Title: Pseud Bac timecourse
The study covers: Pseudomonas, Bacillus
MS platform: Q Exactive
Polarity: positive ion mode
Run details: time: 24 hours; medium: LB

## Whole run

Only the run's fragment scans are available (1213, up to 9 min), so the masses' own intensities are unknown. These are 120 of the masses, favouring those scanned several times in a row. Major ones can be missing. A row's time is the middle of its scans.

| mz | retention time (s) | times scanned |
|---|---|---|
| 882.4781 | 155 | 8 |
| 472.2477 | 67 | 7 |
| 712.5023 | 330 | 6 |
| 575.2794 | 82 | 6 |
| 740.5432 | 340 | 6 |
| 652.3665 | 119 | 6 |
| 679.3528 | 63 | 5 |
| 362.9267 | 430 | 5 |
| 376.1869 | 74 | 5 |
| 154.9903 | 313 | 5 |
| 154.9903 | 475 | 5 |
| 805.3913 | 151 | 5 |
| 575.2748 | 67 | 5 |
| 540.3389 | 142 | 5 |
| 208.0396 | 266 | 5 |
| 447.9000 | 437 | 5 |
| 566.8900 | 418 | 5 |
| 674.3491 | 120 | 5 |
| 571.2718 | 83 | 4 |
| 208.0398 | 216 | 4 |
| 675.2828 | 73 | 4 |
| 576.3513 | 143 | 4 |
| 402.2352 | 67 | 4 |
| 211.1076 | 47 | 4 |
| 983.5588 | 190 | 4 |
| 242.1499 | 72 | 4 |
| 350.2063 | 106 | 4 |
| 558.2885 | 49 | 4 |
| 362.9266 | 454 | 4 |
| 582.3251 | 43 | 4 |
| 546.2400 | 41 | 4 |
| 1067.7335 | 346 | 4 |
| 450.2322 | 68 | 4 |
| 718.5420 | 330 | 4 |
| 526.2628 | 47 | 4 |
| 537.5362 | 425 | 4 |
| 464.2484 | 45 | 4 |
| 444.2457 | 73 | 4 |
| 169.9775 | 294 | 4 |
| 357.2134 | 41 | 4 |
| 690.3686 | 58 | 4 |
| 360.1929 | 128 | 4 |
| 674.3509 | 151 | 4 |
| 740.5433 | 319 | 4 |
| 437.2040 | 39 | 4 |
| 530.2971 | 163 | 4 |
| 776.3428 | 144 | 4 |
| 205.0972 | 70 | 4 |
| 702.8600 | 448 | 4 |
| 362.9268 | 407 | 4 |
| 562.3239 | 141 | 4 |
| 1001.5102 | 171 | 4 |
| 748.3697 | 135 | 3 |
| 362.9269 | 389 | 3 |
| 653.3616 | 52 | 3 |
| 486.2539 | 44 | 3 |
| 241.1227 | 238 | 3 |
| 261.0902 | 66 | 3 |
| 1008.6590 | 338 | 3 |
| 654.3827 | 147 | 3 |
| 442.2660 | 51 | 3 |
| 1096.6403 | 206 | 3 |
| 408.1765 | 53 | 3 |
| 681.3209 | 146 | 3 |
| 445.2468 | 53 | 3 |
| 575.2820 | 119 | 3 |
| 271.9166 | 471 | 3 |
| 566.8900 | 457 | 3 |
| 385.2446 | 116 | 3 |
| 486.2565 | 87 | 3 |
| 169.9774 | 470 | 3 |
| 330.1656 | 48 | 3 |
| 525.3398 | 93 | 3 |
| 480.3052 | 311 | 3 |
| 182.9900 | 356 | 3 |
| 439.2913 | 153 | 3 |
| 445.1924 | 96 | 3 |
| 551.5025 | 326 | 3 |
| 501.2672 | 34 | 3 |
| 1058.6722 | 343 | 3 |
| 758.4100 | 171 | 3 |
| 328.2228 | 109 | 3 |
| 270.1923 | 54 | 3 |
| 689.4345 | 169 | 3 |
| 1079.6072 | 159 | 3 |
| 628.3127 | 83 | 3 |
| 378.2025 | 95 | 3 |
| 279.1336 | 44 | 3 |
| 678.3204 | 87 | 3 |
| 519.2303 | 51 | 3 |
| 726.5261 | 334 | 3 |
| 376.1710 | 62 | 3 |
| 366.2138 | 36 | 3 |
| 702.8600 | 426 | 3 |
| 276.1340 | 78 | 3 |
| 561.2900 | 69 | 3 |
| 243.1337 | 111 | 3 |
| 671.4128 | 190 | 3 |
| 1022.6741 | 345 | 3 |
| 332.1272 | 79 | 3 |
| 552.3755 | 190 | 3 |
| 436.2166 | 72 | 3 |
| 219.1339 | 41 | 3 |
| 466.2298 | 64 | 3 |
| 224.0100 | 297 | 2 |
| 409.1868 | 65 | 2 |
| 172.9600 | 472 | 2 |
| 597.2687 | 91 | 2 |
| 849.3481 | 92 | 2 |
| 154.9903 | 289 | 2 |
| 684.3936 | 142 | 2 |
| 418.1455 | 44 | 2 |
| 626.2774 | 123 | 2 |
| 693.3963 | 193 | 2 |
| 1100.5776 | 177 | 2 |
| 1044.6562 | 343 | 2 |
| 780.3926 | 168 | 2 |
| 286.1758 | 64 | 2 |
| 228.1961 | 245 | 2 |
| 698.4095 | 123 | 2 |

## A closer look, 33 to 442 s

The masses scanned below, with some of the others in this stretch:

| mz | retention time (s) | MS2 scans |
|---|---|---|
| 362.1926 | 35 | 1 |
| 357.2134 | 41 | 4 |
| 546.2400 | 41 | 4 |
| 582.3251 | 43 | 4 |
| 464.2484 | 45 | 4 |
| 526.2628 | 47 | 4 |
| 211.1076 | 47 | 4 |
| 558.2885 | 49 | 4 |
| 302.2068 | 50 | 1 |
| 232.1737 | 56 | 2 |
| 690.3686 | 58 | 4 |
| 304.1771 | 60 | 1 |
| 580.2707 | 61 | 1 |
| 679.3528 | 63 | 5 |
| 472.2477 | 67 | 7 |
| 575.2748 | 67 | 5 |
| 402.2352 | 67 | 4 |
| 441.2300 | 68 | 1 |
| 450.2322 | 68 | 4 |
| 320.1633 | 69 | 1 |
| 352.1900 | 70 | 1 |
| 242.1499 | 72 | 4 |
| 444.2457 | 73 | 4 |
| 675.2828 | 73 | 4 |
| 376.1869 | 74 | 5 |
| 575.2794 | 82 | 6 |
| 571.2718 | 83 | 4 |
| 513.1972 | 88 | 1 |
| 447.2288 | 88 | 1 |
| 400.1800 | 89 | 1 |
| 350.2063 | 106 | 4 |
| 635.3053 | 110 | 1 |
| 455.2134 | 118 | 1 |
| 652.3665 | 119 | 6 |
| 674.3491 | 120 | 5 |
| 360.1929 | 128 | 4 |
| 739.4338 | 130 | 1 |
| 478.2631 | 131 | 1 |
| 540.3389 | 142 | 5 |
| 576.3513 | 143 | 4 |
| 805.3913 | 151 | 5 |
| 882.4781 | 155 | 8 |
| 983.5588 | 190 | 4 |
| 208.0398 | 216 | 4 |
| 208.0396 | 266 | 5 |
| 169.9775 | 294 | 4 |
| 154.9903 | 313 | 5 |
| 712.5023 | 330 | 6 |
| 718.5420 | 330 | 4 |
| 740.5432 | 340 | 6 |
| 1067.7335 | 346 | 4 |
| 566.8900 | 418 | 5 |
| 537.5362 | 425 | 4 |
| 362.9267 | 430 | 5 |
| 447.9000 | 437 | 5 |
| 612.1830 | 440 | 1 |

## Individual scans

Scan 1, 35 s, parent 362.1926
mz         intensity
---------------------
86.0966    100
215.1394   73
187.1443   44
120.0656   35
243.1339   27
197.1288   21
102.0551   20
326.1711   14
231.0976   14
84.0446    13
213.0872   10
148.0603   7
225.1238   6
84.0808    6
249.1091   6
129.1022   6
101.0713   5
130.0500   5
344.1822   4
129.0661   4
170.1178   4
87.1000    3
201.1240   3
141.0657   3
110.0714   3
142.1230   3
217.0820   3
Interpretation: Likely formula C15H27N3O7 ([M+H]+, ion C15H28N3O7+).
Assigned peaks:
84.0446 C4H6NO+
84.0808 C5H10N+
86.0966 C5H12N+
101.0713 C4H9N2O+
102.0551 C4H8NO2+
120.0656 C4H10NO3+
129.1022 C6H13N2O+
130.0500 C5H8NO3+
148.0603 C5H10NO4+
187.1443 C9H19N2O2+
197.1288 C10H17N2O2+
213.0872 C9H13N2O4+
215.1394 C10H19N2O3+
225.1238 C11H17N2O3+
231.0976 C9H15N2O5+
243.1339 C11H19N2O4+
249.1091 C9H17N2O6+
326.1711 C15H24N3O5+ (loss of 2 H2O)
Ranked candidates for C15H27N3O7 [M+H]+:
Leu-Thr-Glu, CC(C)CC(N)C(=O)NC(C(=O)NC(CCC(=O)O)C(=O)O)C(C)O: 0.12
Ile-Thr-Glu, CCC(C)C(N)C(=O)NC(C(=O)NC(CCC(=O)O)C(=O)O)C(C)O: 0.09
something else: 0.79

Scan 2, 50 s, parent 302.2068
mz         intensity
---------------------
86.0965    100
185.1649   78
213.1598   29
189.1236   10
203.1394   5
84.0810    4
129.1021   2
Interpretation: Likely formula C14H27N3O4 ([M+H]+, ion C14H28N3O4+). Likely class: Polypeptides.
Assigned peaks:
86.0965 C5H12N+
185.1649 C10H21N2O+
189.1236 C8H17N2O3+
203.1394 C9H19N2O3+ (loss of C5H9NO)
213.1598 C11H21N2O2+ (loss of C3H7NO2)

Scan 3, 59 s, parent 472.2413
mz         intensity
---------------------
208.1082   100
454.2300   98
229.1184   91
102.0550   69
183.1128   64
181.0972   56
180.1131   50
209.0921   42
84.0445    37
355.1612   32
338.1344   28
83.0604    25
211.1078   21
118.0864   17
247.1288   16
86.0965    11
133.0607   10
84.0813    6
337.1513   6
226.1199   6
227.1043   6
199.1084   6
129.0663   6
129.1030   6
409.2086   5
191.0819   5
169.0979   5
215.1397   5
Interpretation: Likely formula C20H33N5O8 ([M+H]+, ion C20H34N5O8+).
Assigned peaks:
83.0604 C4H7N2+
84.0445 C4H6NO+
84.0813 C5H10N+
86.0965 C5H12N+
102.0550 C4H8NO2+
118.0864 C5H12NO2+
129.0663 C5H9N2O2+
129.1030 C6H13N2O+
133.0607 C4H9N2O3+
169.0979 C8H13N2O2+
180.1131 C9H14N3O+
181.0972 C9H13N2O2+
183.1128 C9H15N2O2+
191.0819 C10H11N2O2+
199.1084 C9H15N2O3+
208.1082 C10H14N3O2+
209.0921 C10H13N2O3+
211.1078 C10H15N2O3+
215.1397 C10H19N2O3+
229.1184 C10H17N2O4+
247.1288 C10H19N2O5+
337.1513 C15H21N4O5+
338.1344 C15H20N3O6+
355.1612 C15H23N4O6+
409.2086 C19H29N4O6+ (loss of CH5NO2)
454.2300 C20H32N5O7+ (loss of H2O)
Ranked candidates for C20H33N5O8 [M+H]+:
CC(C)C(NC(=O)C(CCC(=O)O)NC(=O)C1CCCN1C(=O)C(N)CCC(N)=O)C(=O)O (in silico): 0.13
CC(C)C(NC(=O)C(CCC(=O)O)NC(=O)C(CCC(N)=O)NC(=O)C1CCCN1)C(=O)O (in silico): 0.03
something else: 0.84

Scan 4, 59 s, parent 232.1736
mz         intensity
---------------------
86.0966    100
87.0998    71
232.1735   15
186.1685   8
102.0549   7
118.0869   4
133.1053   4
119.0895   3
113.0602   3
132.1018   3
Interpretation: Likely formula C11H22N2O3 ([M+H]+, ion C11H23N2O3+). What was isolated is the M+1 isotope of that ion.

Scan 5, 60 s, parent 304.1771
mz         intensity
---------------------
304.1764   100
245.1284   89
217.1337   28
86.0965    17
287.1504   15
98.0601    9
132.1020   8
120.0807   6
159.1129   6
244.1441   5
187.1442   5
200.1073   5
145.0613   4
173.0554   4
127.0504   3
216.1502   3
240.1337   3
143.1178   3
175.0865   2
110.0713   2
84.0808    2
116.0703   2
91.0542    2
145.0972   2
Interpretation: [M+H]+ of C15H21N5O2; probably N=C(N)NCCCC1NC(=O)C(Cc2ccccc2)NC1=O or a near isomer.
Assigned peaks:
86.0965 C5H12N+
98.0601 C5H8NO+
120.0807 C8H10N+
132.1020 C6H14NO2+
159.1129 C7H15N2O2+
187.1442 C9H19N2O2+
200.1073 C13H14NO+
217.1337 C13H17N2O+ (loss of C2H5N3O)
244.1441 C14H18N3O+ (loss of CH4N2O)
245.1284 C14H17N2O2+ (loss of CH5N3)
287.1504 C15H19N4O2+ (loss of NH3)
304.1764 precursor

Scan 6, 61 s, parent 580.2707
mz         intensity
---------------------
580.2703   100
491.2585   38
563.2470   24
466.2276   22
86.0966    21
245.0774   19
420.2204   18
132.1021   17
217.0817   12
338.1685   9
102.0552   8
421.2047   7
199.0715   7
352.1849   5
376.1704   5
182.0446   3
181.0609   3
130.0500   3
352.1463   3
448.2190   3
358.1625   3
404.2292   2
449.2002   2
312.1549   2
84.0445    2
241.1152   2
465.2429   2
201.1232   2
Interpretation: Ion formula probably C23H39N7NaO9+. This scan alone may not settle the call.
Assigned peaks:
84.0445 C4H6NO+
86.0966 C5H12N+
102.0552 C4H8NO2+
130.0500 C5H8NO3+
132.1021 C6H14NO2+
181.0609 C8H9N2O3+
199.0715 C8H11N2O4+
201.1232 C9H17N2O3+
338.1685 C14H25N3NaO5+
352.1463 C11H22N5O8+
358.1625 C18H25NNaO5+
448.2190 C21H30N5O6+
465.2429 C19H34N6NaO6+
466.2276 C19H33N5NaO7+
491.2585 C21H36N6NaO6+ (loss of C2H3NO3)
580.2703 precursor

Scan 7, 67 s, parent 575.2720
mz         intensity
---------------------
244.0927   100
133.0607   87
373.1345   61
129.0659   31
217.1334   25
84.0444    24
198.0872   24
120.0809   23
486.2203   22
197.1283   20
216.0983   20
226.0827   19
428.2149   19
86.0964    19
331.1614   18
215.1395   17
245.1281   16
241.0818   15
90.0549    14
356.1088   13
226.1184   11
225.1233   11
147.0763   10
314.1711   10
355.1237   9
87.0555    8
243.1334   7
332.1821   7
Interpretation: Fragments with one fitting formula: 147.0763 C5H11N2O3+, 129.0659 C5H9N2O2+, 120.0809 C8H10N+, 90.0549 C3H8NO2+, 87.0555 C3H7N2O+, 86.0964 C5H12N+, 84.0444 C4H6NO+.

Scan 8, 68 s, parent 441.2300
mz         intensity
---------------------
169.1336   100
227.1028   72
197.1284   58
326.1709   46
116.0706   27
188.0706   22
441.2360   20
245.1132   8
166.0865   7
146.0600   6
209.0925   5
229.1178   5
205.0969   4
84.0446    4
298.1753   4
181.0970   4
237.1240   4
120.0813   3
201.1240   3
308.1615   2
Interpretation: Fragments with one fitting formula: 169.1336 C9H17N2O+, 166.0865 C9H12NO2+, 116.0706 C5H10NO2+.

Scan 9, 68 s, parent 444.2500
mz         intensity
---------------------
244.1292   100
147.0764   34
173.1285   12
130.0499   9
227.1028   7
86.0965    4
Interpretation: Formula candidates: C24H34N3O5+ 0.45. Fragments with one fitting formula: 173.1285 C8H17N2O2+, 147.0764 C5H11N2O3+, 130.0499 C5H8NO3+.

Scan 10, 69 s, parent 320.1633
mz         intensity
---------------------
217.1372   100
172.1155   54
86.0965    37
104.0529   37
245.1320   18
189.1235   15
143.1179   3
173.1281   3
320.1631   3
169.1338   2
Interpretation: Tentatively Met-Leu-Gly, CSCCC(N)C(=O)NC(CC(C)C)C(=O)NCC(=O)O or a related isomer (C13H25N3O4S, [M+H]+).
Assigned peaks:
86.0965 C5H12N+
104.0529 C4H10NS+
172.1155 C9H18NS+
189.1235 C8H17N2O3+
217.1372 C10H21N2OS+
245.1320 C11H21N2O2S+ (loss of C2H5NO2)
320.1631 precursor
Ranked candidates for C13H25N3O4S [M+H]+:
Met-Leu-Gly, CSCCC(N)C(=O)NC(CC(C)C)C(=O)NCC(=O)O: 0.19
Met-Ile-Gly, CCC(C)C(NC(=O)C(N)CCSC)C(=O)NCC(=O)O: 0.11
something else: 0.70

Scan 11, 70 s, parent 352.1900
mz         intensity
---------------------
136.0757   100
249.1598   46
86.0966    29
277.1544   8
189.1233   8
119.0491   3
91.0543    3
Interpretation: Formula candidates: C14H30N3O5S+ 0.18. Fragments with one fitting formula: 136.0757 C8H10NO+, 86.0966 C5H12N+.

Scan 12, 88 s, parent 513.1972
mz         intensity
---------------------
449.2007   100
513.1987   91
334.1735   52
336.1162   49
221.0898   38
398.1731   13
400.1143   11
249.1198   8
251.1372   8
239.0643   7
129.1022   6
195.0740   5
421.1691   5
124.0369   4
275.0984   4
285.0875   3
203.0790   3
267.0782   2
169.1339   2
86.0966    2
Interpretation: Likely formula C20H34N4O8S ([M+Na]+, ion C20H34N4NaO8S+).
Assigned peaks:
124.0369 C4H7NNaO2+
129.1022 C6H13N2O+
195.0740 C7H12N2NaO3+
221.0898 C9H14N2NaO3+
249.1198 C8H17N4O5+
251.1372 C11H20N2NaO3+
334.1735 C15H25N3NaO4+
336.1162 C13H19N3NaO6+
398.1731 C16H29N3NaO5S+
400.1143 C14H23N3NaO7S+
421.1691 C17H26N4NaO7+ (loss of C3H8OS)
449.2007 C19H30N4NaO7+ (loss of CH4OS)
513.1987 precursor

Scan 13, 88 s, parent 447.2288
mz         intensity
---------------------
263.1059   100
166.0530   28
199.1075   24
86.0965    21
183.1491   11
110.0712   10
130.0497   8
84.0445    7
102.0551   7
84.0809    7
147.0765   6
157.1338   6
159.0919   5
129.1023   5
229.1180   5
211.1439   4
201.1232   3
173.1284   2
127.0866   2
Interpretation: Likely formula C19H34N4O6S ([M+H]+, ion C19H35N4O6S+). Likely class: Polypeptides.
Assigned peaks:
84.0445 C4H6NO+
84.0809 C5H10N+
86.0965 C5H12N+
102.0551 C4H8NO2+
110.0712 C5H8N3+
129.1023 C6H13N2O+
130.0497 C5H8NO3+
147.0765 C5H11N2O3+
157.1338 C8H17N2O+
159.0919 C10H11N2+
166.0530 C5H12NO3S+
183.1491 C10H19N2O+
199.1075 C9H15N2O3+
211.1439 C11H19N2O2+
229.1180 C10H17N2O4+
263.1059 C10H19N2O4S+

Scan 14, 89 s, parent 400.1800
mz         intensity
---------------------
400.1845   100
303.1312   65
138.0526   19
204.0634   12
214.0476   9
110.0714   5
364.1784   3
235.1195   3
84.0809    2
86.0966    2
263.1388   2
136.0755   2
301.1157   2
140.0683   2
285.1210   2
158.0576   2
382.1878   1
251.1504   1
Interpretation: Formula candidates: C15H30NO11+ 0.09. Fragments with one fitting formula: 110.0714 C5H8N3+.

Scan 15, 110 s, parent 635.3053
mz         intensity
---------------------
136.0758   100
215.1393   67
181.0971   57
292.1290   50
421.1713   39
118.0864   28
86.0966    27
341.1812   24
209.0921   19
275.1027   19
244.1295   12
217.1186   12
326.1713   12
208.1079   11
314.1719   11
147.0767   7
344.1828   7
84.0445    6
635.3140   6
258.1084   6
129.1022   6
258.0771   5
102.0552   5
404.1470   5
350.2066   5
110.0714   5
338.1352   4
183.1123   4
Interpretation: Likely formula C29H42N6O10 ([M+H]+, ion C29H43N6O10+).
Assigned peaks:
84.0445 C4H6NO+
86.0966 C5H12N+
102.0552 C4H8NO2+
110.0714 C5H8N3+
118.0864 C5H12NO2+
129.1022 C6H13N2O+
136.0758 C8H10NO+
147.0767 C5H11N2O3+
181.0971 C9H13N2O2+
208.1079 C10H14N3O2+
209.0921 C10H13N2O3+
215.1393 C10H19N2O3+
217.1186 C9H17N2O4+
244.1295 C10H18N3O4+
258.1084 C10H16N3O5+
275.1027 C14H15N2O4+
292.1290 C14H18N3O4+
314.1719 C14H24N3O5+
326.1713 C15H24N3O5+
338.1352 C15H20N3O6+
350.2066 C18H28N3O4+
421.1713 C19H25N4O7+
Ranked candidates for C29H42N6O10 [M+H]+:
CC(C)C(NC(=O)C1CCCN1C(=O)C(CCC(=O)O)NC(=O)C(CCC(N)=O)NC(=O)C(N)Cc1ccc(O)cc1)C(=O)O (in silico): 0.23
something else: 0.77

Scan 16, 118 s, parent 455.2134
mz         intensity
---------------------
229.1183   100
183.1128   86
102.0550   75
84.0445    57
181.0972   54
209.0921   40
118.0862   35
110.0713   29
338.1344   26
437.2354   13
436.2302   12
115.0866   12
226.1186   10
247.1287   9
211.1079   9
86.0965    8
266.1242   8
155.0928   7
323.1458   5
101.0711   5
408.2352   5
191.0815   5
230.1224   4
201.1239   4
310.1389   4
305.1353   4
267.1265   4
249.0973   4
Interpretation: Ion formula C20H31N4O8+; adduct and structure open.
Assigned peaks:
84.0445 C4H6NO+
86.0965 C5H12N+
101.0711 C4H9N2O+
102.0550 C4H8NO2+
110.0713 C5H8N3+
115.0866 C5H11N2O+
118.0862 C5H12NO2+
155.0928 C6H11N4O+
181.0972 C9H13N2O2+
183.1128 C9H15N2O2+
191.0815 C10H11N2O2+
201.1239 C9H17N2O3+
209.0921 C10H13N2O3+
211.1079 C10H15N2O3+
226.1186 C10H16N3O3+
229.1183 C10H17N2O4+
247.1287 C10H19N2O5+
266.1242 C10H20NO7+
305.1353 C12H21N2O7+
310.1389 C14H20N3O5+
323.1458 C12H23N2O8+
338.1344 C15H20N3O6+

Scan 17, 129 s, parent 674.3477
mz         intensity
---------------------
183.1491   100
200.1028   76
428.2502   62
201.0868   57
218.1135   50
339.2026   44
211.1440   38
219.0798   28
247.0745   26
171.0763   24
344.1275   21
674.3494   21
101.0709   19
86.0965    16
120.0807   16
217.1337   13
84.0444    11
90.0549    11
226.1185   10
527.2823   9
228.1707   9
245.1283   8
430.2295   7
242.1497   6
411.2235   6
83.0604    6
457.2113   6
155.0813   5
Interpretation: Likely formula C30H49N7O9 ([M+Na]+, ion C30H49N7NaO9+). This ion alone may not settle the call.
Assigned peaks:
83.0604 C4H7N2+
84.0444 C4H6NO+
86.0965 C5H12N+
90.0549 C3H8NO2+
101.0709 C4H9N2O+
120.0807 C8H10N+
155.0813 C7H11N2O2+
171.0763 C7H11N2O3+
183.1491 C10H19N2O+
200.1028 C8H14N3O3+
211.1440 C11H19N2O2+
217.1337 C13H17N2O+
218.1135 C8H16N3O4+
219.0798 C16H11O+
226.1185 C10H16N3O3+
228.1707 C11H22N3O2+
242.1497 C11H20N3O3+
245.1283 C14H17N2O2+
344.1275 C22H18NO3+
411.2235 C19H31N4O6+
428.2502 C19H34N5O6+
430.2295 C18H32N5O7+
674.3494 precursor

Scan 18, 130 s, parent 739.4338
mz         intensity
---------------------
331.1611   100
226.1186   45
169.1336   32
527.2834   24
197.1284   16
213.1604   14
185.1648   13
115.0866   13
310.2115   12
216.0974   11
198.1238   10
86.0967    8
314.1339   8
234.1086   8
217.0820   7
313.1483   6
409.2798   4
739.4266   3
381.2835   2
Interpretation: Likely formula C34H58N8O10 ([M+H]+, ion C34H59N8O10+).
Assigned peaks:
86.0967 C5H12N+
115.0866 C5H11N2O+
169.1336 C9H17N2O+
185.1648 C10H21N2O+
197.1284 C10H17N2O2+
198.1238 C9H16N3O2+
213.1604 C11H21N2O2+
216.0974 C8H14N3O4+
217.0820 C8H13N2O5+
226.1186 C10H16N3O3+
234.1086 C8H16N3O5+
310.2115 C14H26N6O2+•
314.1339 C13H20N3O6+
739.4266 precursor

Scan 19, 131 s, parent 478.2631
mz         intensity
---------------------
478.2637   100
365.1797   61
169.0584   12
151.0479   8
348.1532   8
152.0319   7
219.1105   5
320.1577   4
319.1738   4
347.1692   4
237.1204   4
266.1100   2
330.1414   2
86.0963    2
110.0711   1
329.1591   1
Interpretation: Likely formula C21H37N5O6 ([M+Na]+, ion C21H37N5NaO6+).
Assigned peaks:
151.0479 C5H8N2NaO2+
152.0319 C5H7NNaO3+
169.0584 C5H10N2NaO3+
219.1105 C10H16N2NaO2+
319.1738 C14H24N4NaO3+
320.1577 C14H23N3NaO4+
347.1692 C15H24N4NaO4+
348.1532 C15H23N3NaO5+
365.1797 C15H26N4NaO5+
478.2637 precursor

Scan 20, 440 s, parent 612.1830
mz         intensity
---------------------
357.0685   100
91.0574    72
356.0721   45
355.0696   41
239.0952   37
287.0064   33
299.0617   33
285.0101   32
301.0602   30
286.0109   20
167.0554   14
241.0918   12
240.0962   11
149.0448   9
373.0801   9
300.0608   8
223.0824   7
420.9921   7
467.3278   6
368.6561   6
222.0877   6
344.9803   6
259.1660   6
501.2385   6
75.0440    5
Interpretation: Fragments with one fitting formula: 149.0448 C5H9O5+, 75.0440 C3H7O2+.

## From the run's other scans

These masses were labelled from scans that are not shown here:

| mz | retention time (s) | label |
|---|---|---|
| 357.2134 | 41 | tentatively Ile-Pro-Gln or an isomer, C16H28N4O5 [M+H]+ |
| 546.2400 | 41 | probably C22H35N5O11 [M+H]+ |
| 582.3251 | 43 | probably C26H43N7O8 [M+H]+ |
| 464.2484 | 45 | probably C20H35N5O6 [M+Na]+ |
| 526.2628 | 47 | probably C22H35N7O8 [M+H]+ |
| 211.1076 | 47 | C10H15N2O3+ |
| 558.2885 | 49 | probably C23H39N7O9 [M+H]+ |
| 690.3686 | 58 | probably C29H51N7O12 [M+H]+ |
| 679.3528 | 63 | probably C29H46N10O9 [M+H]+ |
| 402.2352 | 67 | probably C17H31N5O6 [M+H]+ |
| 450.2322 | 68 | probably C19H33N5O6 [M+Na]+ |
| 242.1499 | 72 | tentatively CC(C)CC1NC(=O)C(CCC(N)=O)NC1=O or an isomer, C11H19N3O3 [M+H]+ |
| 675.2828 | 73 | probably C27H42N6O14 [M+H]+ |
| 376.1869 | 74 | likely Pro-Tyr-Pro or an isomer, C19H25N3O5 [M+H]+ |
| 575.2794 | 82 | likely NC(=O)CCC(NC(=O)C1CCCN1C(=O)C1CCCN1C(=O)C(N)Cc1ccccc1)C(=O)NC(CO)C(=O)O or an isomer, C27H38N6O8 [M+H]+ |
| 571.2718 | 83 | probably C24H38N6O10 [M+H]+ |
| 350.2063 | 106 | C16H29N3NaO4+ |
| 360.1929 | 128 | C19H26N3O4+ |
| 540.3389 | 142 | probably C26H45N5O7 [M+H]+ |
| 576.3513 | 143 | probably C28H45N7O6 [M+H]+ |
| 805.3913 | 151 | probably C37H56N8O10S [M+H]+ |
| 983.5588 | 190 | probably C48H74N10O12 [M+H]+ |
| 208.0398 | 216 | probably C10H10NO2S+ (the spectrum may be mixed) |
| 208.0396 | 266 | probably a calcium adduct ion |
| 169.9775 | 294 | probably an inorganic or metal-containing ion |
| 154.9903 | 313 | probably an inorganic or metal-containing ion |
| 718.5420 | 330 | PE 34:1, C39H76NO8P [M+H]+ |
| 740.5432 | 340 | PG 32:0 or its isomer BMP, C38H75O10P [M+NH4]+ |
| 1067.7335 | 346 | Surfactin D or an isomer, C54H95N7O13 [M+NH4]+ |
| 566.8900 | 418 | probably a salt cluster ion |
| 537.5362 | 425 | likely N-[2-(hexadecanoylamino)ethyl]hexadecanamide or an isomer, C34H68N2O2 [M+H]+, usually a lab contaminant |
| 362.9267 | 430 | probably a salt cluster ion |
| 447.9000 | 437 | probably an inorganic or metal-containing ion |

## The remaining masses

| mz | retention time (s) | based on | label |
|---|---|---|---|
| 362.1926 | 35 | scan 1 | probably C15H27N3O7 [M+H]+ |
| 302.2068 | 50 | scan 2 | probably C14H27N3O4 [M+H]+ |
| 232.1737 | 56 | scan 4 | perhaps an isotope peak of C11H23N2O3+ |
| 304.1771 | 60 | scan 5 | likely N=C(N)NCCCC1NC(=O)C(Cc2ccccc2)NC1=O or an isomer, C15H21N5O2 [M+H]+ |
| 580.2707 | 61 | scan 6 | tentatively C23H39N7NaO9+ |
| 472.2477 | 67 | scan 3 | probably C20H33N5O8 [M+H]+ |
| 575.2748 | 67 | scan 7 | not assigned |
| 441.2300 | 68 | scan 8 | not assigned |
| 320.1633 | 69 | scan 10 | tentatively Met-Leu-Gly or an isomer, C13H25N3O4S [M+H]+ |
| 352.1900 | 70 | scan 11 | not assigned |
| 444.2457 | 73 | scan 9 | not assigned |
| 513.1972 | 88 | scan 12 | probably C20H34N4O8S [M+Na]+ |
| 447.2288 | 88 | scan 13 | probably C19H34N4O6S [M+H]+ |
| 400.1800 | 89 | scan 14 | not assigned |
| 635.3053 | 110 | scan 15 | probably C29H42N6O10 [M+H]+ |
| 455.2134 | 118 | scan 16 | C20H31N4O8+ |
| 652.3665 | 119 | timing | probably [M+H]+ of the molecule that gives 674.3491 (C30H49N7O9) |
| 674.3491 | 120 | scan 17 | probably C30H49N7O9 [M+Na]+ |
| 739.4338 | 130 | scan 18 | probably C34H58N8O10 [M+H]+ |
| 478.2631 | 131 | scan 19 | probably C21H37N5O6 [M+Na]+ |
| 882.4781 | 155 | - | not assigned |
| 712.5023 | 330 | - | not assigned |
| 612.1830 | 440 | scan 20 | not assigned |

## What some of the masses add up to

- At 120 s, 2 masses probably come from one molecule, C30H49N7O9: 674.3491 [M+Na]+ and 652.3665 [M+H]+.